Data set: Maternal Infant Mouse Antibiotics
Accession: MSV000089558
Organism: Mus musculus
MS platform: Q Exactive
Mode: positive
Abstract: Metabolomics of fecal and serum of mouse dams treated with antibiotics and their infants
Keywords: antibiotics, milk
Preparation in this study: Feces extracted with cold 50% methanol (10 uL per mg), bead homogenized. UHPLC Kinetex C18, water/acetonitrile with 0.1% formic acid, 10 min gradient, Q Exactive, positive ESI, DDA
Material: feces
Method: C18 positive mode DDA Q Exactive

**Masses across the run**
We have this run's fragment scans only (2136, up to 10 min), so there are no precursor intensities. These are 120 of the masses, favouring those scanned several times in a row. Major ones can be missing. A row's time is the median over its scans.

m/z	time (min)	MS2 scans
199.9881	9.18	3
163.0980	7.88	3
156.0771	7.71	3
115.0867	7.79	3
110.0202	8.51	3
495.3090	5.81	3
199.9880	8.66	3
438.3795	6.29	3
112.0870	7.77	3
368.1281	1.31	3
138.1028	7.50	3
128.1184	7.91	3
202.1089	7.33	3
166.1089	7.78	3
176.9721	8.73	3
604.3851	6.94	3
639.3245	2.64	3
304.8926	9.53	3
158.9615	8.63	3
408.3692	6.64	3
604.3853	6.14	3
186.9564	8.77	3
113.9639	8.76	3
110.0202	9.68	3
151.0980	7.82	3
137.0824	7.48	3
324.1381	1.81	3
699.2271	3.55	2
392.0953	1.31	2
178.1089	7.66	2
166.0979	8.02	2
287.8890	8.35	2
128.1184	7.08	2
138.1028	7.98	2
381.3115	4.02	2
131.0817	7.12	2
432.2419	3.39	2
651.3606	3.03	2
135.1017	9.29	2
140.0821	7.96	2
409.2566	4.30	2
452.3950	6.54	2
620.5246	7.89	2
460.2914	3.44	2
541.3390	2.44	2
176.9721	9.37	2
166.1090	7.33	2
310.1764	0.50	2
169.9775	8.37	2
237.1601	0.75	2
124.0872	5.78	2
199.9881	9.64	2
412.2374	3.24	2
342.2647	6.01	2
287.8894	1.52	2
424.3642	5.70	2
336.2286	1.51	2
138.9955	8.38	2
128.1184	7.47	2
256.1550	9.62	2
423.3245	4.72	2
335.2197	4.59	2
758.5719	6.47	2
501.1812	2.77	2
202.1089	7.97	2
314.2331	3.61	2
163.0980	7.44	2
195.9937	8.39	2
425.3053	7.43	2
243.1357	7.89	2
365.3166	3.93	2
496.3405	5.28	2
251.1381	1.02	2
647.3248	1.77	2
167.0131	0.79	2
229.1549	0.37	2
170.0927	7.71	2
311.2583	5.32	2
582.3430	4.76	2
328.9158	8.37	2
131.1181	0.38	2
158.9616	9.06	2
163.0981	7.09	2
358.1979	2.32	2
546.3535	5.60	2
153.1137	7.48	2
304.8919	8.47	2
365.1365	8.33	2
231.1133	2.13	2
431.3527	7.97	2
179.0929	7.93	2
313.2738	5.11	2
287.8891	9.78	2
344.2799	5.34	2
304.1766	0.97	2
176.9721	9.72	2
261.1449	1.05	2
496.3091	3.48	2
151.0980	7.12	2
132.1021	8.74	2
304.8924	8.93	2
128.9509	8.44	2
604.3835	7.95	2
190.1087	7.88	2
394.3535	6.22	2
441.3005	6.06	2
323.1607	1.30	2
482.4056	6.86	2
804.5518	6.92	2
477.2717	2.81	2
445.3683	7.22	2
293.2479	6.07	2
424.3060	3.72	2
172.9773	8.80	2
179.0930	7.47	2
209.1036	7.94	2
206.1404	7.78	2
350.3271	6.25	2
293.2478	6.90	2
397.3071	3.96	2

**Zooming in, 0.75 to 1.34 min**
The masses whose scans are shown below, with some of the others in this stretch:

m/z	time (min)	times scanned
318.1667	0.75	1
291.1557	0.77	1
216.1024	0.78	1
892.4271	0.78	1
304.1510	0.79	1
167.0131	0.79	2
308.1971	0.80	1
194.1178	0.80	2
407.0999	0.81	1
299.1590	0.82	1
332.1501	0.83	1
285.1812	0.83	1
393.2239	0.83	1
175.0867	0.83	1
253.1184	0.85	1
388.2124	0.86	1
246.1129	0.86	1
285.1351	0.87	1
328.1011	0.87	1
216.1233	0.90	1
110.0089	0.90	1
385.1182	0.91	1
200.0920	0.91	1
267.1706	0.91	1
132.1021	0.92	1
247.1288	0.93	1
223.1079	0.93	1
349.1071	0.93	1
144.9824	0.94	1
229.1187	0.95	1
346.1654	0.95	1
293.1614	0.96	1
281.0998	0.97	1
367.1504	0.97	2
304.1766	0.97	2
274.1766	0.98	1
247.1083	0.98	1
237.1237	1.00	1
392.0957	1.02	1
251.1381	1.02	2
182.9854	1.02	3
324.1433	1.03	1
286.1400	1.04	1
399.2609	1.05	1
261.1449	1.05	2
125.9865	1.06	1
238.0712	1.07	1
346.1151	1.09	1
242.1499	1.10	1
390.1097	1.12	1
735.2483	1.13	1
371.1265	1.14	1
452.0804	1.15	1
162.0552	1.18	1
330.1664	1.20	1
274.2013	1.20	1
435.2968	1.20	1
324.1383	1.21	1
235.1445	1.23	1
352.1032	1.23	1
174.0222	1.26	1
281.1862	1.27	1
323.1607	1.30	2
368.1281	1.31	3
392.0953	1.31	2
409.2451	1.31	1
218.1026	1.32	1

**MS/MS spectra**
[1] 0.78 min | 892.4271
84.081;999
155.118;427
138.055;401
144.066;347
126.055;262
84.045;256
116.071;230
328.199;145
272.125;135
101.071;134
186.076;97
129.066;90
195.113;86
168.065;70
Small ions: 168.065 C8H10NO3+, 155.118 C8H15N2O+, 144.066 C6H10NO3+, 138.055 C7H8NO2+, 129.066 C5H9N2O2+, 126.055 C6H8NO2+, 116.071 C5H10NO2+, 101.071 C4H9N2O+, 84.081 C5H10N+, 84.045 C4H6NO+. Possible markers: 84.081 (lysine or pipecolate immonium), 84.045 (glutamate or glutamine fragment). Formula: undetermined. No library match.

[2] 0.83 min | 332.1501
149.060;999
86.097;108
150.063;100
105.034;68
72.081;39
[M+NH4]+ of C18H18O5; probably Diethylene glycol dibenzoate, O=C(OCCOCCOC(=O)c1ccccc1)c1ccccc1 or a near isomer. Confidence 0.88. Class: Benzene and substituted derivatives.
Peaks: 149.060 = C9H9O2+ | 105.034 = C7H5O+
Chance of each structure for C18H18O5 [M+NH4]+: Diethylene glycol dibenzoate, O=C(OCCOCCOC(=O)c1ccccc1)c1ccccc1 48% | something else 52%

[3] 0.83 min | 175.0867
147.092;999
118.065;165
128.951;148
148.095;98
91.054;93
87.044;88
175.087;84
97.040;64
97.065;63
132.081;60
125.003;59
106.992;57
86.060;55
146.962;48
Ion C10H11N2O+, likely [M+H]+ of C10H10N2O; structure open. Confidence 0.77.
Peaks: 175.087 = C10H11N2O+ precursor | 147.092 = C9H11N2+ | 132.081 = C9H10N+ | 118.065 = C8H8N+ | 97.065 = C6H9O+ | 97.040 = C4H5N2O+ | 91.054 = C7H7+ | 86.060 = C4H8NO+

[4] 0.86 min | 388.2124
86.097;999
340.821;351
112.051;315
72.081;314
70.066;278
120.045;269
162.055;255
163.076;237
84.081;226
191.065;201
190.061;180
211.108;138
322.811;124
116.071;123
Tentative composition C22H30NO5+. The call may need more than this one scan. Confidence 0.60.
Peaks: 163.076 = C10H11O2+ | 162.055 = C9H8NO2+

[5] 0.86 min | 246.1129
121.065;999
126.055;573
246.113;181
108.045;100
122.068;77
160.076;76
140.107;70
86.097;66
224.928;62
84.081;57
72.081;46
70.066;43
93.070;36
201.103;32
Tentative composition C14H16NO3+. Confidence 0.83.
Peaks: 246.113 = C14H16NO3+ precursor | 160.076 = C10H10NO+ | 126.055 = C6H8NO2+ | 121.065 = C8H9O+ | 108.045 = C6H6NO+ | 84.081 = C5H10N+ | 72.081 = C4H10N+ | 70.066 = C4H8N+

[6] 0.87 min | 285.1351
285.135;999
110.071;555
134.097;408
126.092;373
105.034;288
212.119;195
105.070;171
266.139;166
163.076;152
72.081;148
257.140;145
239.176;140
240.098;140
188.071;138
Ion C15H17N4O2+, likely [M+H]+ of C15H16N4O2; structure open. Confidence 0.77.
Peaks: 285.135 = C15H17N4O2+ precursor | 257.140 = C14H17N4O+ | 212.119 = C13H14N3+ | 188.071 = C11H10NO2+ | 163.076 = C10H11O2+ | 134.097 = C9H12N+ | 126.092 = C7H12NO+ | 110.071 = C5H8N3+ | 105.070 = C8H9+ | 105.034 = C7H5O+ | 72.081 = C4H10N+
Chance of each structure: CYCLO(-HIS-PHE), O=C1NC(Cc2cnc[nH]2)C(=O)NC1Cc1ccccc1 as [M+H]+ 45% | Phe-his, NC(Cc1ccccc1)C(=O)NC(Cc1cnc[nH]1)C(=O)O as [M+H-H2O]+ 7% | something else 48%

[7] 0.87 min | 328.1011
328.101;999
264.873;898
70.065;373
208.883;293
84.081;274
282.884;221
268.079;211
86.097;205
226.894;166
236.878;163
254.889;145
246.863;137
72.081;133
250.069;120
Losses from the precursor: C2H4O2 to 268.079. Small ions: 86.097 C5H12N+, 84.081 C5H10N+, 72.081 C4H10N+, 70.065 C4H8N+. Possible markers: 86.097 (leucine or isoleucine immonium), 84.081 (lysine or pipecolate immonium), 70.065 (proline immonium). Formula: undetermined. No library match.

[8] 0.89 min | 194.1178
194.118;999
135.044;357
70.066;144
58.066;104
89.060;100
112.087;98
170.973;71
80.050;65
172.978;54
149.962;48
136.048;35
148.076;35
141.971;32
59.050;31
Tentative composition C11H16NO2+. Confidence 0.66.
Peaks: 194.118 = C11H16NO2+ precursor | 148.076 = C9H10NO+ | 135.044 = C8H7O2+ | 80.050 = C5H6N+ | 70.066 = C4H8N+ | 59.050 = C3H7O+ | 58.066 = C3H8N+
Chance of each structure for C11H16NO2 [M]+: (3-carboxyphenyl)methyl-trimethylazanium, C[N+](C)(C)Cc1cccc(C(=O)O)c1 35% | (4-carboxyphenyl)methyl-trimethylazanium, C[N+](C)(C)Cc1ccc(C(=O)O)cc1 5% | something else 60%

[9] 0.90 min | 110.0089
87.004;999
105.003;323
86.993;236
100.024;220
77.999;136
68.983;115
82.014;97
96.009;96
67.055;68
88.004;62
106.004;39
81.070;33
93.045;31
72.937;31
Reads as magnesium adduct ion (MgC3H4NO2+). Confidence 0.94.

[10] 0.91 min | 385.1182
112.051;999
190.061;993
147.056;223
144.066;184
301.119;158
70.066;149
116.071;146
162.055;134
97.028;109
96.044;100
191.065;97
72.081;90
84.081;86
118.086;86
Tentative formulas, best first: C15H21N4O6S+ 0.55. The first would be C15H20N4O6S as [M+H]+. Under C15H21N4O6S+: fragments: 190.061 C9H8N3O2+, 162.055 C9H8NO2+, 147.056 C8H7N2O+, 144.066 C6H10NO3+, 118.086 C5H12NO2+, 116.071 C5H10NO2+, 112.051 C4H6N3O+, 97.028 C5H5O2+, 96.044 C5H6NO+, 84.081 C5H10N+, 72.081 C4H10N+, 70.066 C4H8N+. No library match.

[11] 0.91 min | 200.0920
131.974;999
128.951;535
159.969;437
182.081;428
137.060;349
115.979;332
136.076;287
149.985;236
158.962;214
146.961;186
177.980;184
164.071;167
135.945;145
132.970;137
Composition C9H14NO4+; not identified further. A better scan would help confirm this. Some main peaks are unassigned, so the spectrum may be mixed.

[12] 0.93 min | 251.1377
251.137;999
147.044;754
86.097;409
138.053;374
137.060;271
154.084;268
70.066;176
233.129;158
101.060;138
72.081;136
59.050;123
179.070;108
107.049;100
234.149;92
Small ions: 137.060 C8H9O2+, 107.049 C7H7O+, 101.060 C5H9O2+, 86.097 C5H12N+, 72.081 C4H10N+, 70.066 C4H8N+, 59.050 C3H7O+. Possible markers: 86.097 (leucine or isoleucine immonium), 70.066 (proline immonium). Formula: undetermined. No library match.

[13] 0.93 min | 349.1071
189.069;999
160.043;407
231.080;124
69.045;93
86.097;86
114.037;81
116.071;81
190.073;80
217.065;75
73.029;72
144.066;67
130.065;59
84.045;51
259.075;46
Tentative formulas, best first: C13H21N2O7S+ 0.70. The first would be C13H20N2O7S as [M+H]+. Under C13H21N2O7S+: assigned product ions: 259.075 C10H15N2O4S+, 231.080 C9H15N2O3S+, 217.065 C8H13N2O3S+, 189.069 C7H13N2O2S+, 160.043 C6H10NO2S+, 144.066 C6H10NO3+, 130.065 C9H8N+, 116.071 C5H10NO2+, 114.037 C5H8NS+, 86.097 C5H12N+, 84.045 C4H6NO+, 73.029 C3H5O2+, 69.045 C3H5N2+. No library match.

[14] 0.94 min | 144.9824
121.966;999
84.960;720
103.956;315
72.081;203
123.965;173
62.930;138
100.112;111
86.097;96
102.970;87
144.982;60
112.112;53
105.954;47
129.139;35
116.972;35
Likely inorganic or metal-containing ion. Confidence 0.80.

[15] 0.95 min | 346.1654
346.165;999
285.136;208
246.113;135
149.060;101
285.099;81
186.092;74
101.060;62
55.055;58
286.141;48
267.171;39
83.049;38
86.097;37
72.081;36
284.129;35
Tentative composition C19H24NO5+. A better scan would help confirm this. Confidence 0.71.
Peaks: 346.165 = C19H24NO5+ precursor | 285.136 = C17H19NO3+• | 285.099 = C16H15NO4+• | 284.129 = C17H18NO3+ | 246.113 = C14H16NO3+ | 186.092 = C12H12NO+ | 149.060 = C9H9O2+ | 101.060 = C5H9O2+ | 86.097 = C5H12N+ | 83.049 = C5H7O+ | 72.081 = C4H10N+ | 55.055 = C4H7+

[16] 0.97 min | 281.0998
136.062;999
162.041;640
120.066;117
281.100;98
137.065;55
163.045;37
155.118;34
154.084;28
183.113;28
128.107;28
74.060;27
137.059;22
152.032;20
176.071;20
[M+H]+ of C10H12N6O4; best candidate, uncertain: 3-hydroxy-2-(7H-purin-6-ylcarbamoylamino)butanoic acid, CC(O)C(NC(=O)Nc1ncnc2nc[nH]c12)C(=O)O. Confidence 0.65.
Peaks: 281.100 = C10H13N6O4+ precursor | 162.041 = C6H4N5O+ | 136.062 = C5H6N5+ | 120.066 = C4H10NO3+
Chance of each structure for C10H12N6O4 [M+H]+: 3-hydroxy-2-(7H-purin-6-ylcarbamoylamino)butanoic acid, CC(O)C(NC(=O)Nc1ncnc2nc[nH]c12)C(=O)O 65% | something else 35%

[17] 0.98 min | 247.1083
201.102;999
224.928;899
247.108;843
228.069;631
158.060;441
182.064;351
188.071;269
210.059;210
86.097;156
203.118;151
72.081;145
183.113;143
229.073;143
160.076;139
Ion C13H15N2O3+, likely [M+H]+ of C13H14N2O3; structure open.

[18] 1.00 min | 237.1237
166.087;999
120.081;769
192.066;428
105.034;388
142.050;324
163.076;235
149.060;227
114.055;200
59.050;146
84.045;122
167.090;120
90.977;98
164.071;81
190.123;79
[M+H]+ of C12H16N2O3; a weak lead is Ala-phe, CC(N)C(=O)NC(Cc1ccccc1)C(=O)O or something close to it. Confidence 0.51. Class: Carboxylic acids and derivatives.
Peaks: 192.066 = C10H10NO3+ | 166.087 = C9H12NO2+ | 164.071 = C9H10NO2+ | 163.076 = C10H11O2+ | 149.060 = C9H9O2+ | 142.050 = C6H8NO3+ | 120.081 = C8H10N+ | 114.055 = C5H8NO2+ | 105.034 = C7H5O+ | 84.045 = C4H6NO+ | 59.050 = C3H7O+
Chance of each structure for C12H16N2O3 [M+H]+: Ala-phe, CC(N)C(=O)NC(Cc1ccccc1)C(=O)O 10% | something else 90%

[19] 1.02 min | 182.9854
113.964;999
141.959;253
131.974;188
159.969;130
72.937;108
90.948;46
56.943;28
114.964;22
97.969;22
Likely inorganic or metal-containing ion. Confidence 0.80.

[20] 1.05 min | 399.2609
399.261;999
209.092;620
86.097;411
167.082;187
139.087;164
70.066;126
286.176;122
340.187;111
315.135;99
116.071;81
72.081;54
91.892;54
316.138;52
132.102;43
Tentative composition C19H35N4O5+. The call may need more than this one scan. Confidence 0.62.
Peaks: 399.261 = C19H35N4O5+ precursor | 340.187 = C16H26N3O5+ | 286.176 = C13H24N3O4+ | 209.092 = C10H13N2O3+ | 167.082 = C8H11N2O2+ | 139.087 = C7H11N2O+ | 132.102 = C6H14NO2+ | 116.071 = C5H10NO2+ | 86.097 = C5H12N+ | 72.081 = C4H10N+ | 70.066 = C4H8N+

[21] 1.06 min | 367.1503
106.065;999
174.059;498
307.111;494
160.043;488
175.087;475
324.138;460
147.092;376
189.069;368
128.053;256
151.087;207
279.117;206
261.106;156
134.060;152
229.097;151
[M+H]+ of C17H22N2O7; probably 1-beta-D-Glucopyranosyl-L-tryptophan, NC(Cc1cn(C2OC(CO)C(O)C(O)C2O)c2ccccc12)C(=O)O or a near isomer. A better scan would help confirm this. Confidence 0.79.
Peaks: 229.097 = C13H13N2O2+ | 189.069 = C15H9+ | 175.087 = C10H11N2O+ | 151.087 = C8H11N2O+ | 147.092 = C9H11N2+ | 134.060 = C8H8NO+ | 106.065 = C7H8N+

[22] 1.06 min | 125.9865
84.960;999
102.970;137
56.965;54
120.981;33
Reads as calcium adduct ion (CaC3H4NO2+). Confidence 0.65.

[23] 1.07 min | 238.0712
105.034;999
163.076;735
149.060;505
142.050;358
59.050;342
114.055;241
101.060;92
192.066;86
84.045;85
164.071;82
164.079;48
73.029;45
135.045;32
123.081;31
Likely O=C(CN1C(=O)CCC1C(=O)O)c1ccco1 (C11H11NO5, [M+H]+). Confidence 0.73. Class: Carboxylic acids and derivatives.
Peaks: 192.066 = C10H10NO3+ | 164.071 = C9H10NO2+ | 163.076 = C10H11O2+ | 149.060 = C9H9O2+ | 142.050 = C6H8NO3+ (piece *CN1C(=O)CCC1C(=O)O) | 114.055 = C5H8NO2+ | 105.034 = C7H5O+ | 101.060 = C5H9O2+ | 84.045 = C4H6NO+ | 73.029 = C3H5O2+ | 59.050 = C3H7O+
Chance of each structure for C11H11NO5 [M+H]+: O=C(CN1C(=O)CCC1C(=O)O)c1ccco1 73% | something else 27%

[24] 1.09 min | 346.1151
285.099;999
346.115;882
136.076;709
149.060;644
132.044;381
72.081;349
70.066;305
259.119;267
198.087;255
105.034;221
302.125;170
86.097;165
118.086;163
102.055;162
Losses from the precursor: CO2 to 302.125. Small ions: 136.076 C8H10NO+, 118.086 C5H12NO2+, 102.055 C4H8NO2+, 86.097 C5H12N+, 72.081 C4H10N+, 70.066 C4H8N+. Possible markers: 136.076 (tyrosine immonium), 86.097 (leucine or isoleucine immonium), 70.066 (proline immonium). Formula: undetermined. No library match.

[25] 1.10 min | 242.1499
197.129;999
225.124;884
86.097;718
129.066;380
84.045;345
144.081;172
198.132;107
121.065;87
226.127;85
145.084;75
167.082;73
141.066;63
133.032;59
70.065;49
[M+H]+ of C11H19N3O3; a weak lead is CC(C)CC1NC(=O)C(CCC(N)=O)NC1=O or something close to it. Confidence 0.61. Class: Carboxylic acids and derivatives.
Peaks: 225.124 = C11H17N2O3+ | 197.129 = C10H17N2O2+ | 167.082 = C8H11N2O2+ | 144.081 = C10H10N+ | 141.066 = C6H9N2O2+ | 129.066 = C5H9N2O2+ | 121.065 = C8H9O+ | 86.097 = C5H12N+ | 84.045 = C4H6NO+ | 70.065 = C4H8N+

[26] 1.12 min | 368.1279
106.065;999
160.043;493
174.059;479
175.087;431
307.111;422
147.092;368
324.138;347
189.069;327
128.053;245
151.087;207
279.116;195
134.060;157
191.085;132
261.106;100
[M+H]+ of C16H21N3O5S; a weak lead is CC1(C)SC(C(NC(=O)C(N)c2ccccc2)C(=O)O)NC1C(=O)O or something close to it. Confidence 0.60. Class: Carboxylic acids and derivatives.
Peaks: 324.138 = C15H22N3O3S+ | 307.111 = C15H19N2O3S+ | 279.116 = C14H19N2O2S+ | 261.106 = C14H17N2OS+ | 175.087 = C10H11N2O+ | 174.059 = C7H12NO2S+ | 160.043 = C6H10NO2S+ | 151.087 = C8H11N2O+ | 147.092 = C9H11N2+ | 134.060 = C8H8NO+ | 128.053 = C6H10NS+ | 106.065 = C7H8N+

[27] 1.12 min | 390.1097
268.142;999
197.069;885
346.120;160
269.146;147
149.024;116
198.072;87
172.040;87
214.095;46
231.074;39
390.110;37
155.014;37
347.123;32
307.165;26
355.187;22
[M+Na]+ of C16H21N3O5S; a weak lead is CC1(C)SC(C(NC(=O)C(N)c2ccccc2)C(=O)O)NC1C(=O)O or something close to it. Confidence 0.67. Class: Carboxylic acids and derivatives.
Peaks: 390.110 = C16H21N3NaO5S+ precursor | 346.120 = C15H21N3NaO3S+ | 268.142 = C14H19N3NaO+ | 214.095 = C10H13N3NaO+ | 197.069 = C10H10N2NaO+ | 149.024 = C8H5O3+

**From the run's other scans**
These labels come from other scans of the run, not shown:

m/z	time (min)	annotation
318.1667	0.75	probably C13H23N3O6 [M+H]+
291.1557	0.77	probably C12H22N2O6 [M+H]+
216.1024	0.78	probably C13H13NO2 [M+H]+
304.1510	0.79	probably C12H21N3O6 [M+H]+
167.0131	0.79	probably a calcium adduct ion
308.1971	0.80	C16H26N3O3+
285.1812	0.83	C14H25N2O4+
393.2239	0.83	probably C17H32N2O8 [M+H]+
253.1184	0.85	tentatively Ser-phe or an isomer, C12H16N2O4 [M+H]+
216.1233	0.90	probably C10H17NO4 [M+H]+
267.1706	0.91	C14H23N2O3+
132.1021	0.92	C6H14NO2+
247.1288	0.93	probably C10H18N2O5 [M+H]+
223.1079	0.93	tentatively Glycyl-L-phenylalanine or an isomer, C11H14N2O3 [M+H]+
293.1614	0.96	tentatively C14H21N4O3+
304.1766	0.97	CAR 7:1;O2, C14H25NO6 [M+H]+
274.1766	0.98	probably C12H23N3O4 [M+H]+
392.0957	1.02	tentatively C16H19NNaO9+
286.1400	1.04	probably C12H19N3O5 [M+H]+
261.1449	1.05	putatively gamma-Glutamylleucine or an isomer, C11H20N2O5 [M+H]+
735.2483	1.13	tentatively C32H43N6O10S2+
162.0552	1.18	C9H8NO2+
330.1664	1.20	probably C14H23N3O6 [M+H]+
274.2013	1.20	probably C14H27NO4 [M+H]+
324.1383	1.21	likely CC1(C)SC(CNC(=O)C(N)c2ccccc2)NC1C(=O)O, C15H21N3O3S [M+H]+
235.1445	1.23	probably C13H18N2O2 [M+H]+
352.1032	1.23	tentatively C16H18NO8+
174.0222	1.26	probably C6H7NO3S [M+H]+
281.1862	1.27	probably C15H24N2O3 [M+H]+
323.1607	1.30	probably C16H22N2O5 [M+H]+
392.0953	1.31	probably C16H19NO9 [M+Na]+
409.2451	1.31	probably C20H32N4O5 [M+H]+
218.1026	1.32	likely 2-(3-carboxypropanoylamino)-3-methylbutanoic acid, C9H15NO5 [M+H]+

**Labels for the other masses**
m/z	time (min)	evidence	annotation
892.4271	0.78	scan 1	unknown
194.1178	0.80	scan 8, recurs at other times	tentatively C11H16NO2+ (perhaps background, or a peak's tail)
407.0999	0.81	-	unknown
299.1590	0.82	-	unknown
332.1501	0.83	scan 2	likely Diethylene glycol dibenzoate or an isomer, C18H18O5 [M+NH4]+, usually a lab contaminant
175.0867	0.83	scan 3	probably C10H10N2O [M+H]+
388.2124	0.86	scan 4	tentatively C22H30NO5+
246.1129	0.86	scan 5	tentatively C14H16NO3+
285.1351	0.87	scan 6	probably C15H16N4O2 [M+H]+
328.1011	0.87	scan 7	unknown
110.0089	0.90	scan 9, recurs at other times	probably a magnesium adduct ion (perhaps background, or a peak's tail)
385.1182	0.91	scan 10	unknown
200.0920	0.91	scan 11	probably C9H14NO4+ (the spectrum may be mixed)
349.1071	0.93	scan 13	unknown
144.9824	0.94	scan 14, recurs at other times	probably an inorganic or metal-containing ion (perhaps background, or a peak's tail)
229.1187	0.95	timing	probably [M+H-H2O]+ of the molecule that gives 247.1288 (C10H18N2O5)
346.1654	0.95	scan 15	tentatively C19H24NO5+
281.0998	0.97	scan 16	tentatively 3-hydroxy-2-(7H-purin-6-ylcarbamoylamino)butanoic acid, C10H12N6O4 [M+H]+
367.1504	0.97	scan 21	likely 1-beta-D-Glucopyranosyl-L-tryptophan or an isomer, C17H22N2O7 [M+H]+
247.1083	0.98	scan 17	probably C13H14N2O3 [M+H]+
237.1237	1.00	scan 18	tentatively Ala-phe or an isomer, C12H16N2O3 [M+H]+
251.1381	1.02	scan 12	unknown
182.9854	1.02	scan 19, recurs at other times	probably an inorganic or metal-containing ion (perhaps background, or a peak's tail)
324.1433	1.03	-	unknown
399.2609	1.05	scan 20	tentatively C19H35N4O5+
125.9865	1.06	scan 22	probably a calcium adduct ion
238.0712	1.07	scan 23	likely O=C(CN1C(=O)CCC1C(=O)O)c1ccco1, C11H11NO5 [M+H]+
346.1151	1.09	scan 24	unknown
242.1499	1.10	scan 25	tentatively CC(C)CC1NC(=O)C(CCC(N)=O)NC1=O or an isomer, C11H19N3O3 [M+H]+
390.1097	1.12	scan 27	tentatively CC1(C)SC(C(NC(=O)C(N)c2ccccc2)C(=O)O)NC1C(=O)O or an isomer, C16H21N3O5S [M+Na]+
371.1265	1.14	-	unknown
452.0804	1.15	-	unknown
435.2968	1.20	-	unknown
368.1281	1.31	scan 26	tentatively CC1(C)SC(C(NC(=O)C(N)c2ccccc2)C(=O)O)NC1C(=O)O or an isomer, C16H21N3O5S [M+H]+

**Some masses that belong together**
- At 0.93 min, 2 masses probably come from one molecule, C10H18N2O5: 247.1288 [M+H]+ and 229.1187 [M+H-H2O]+.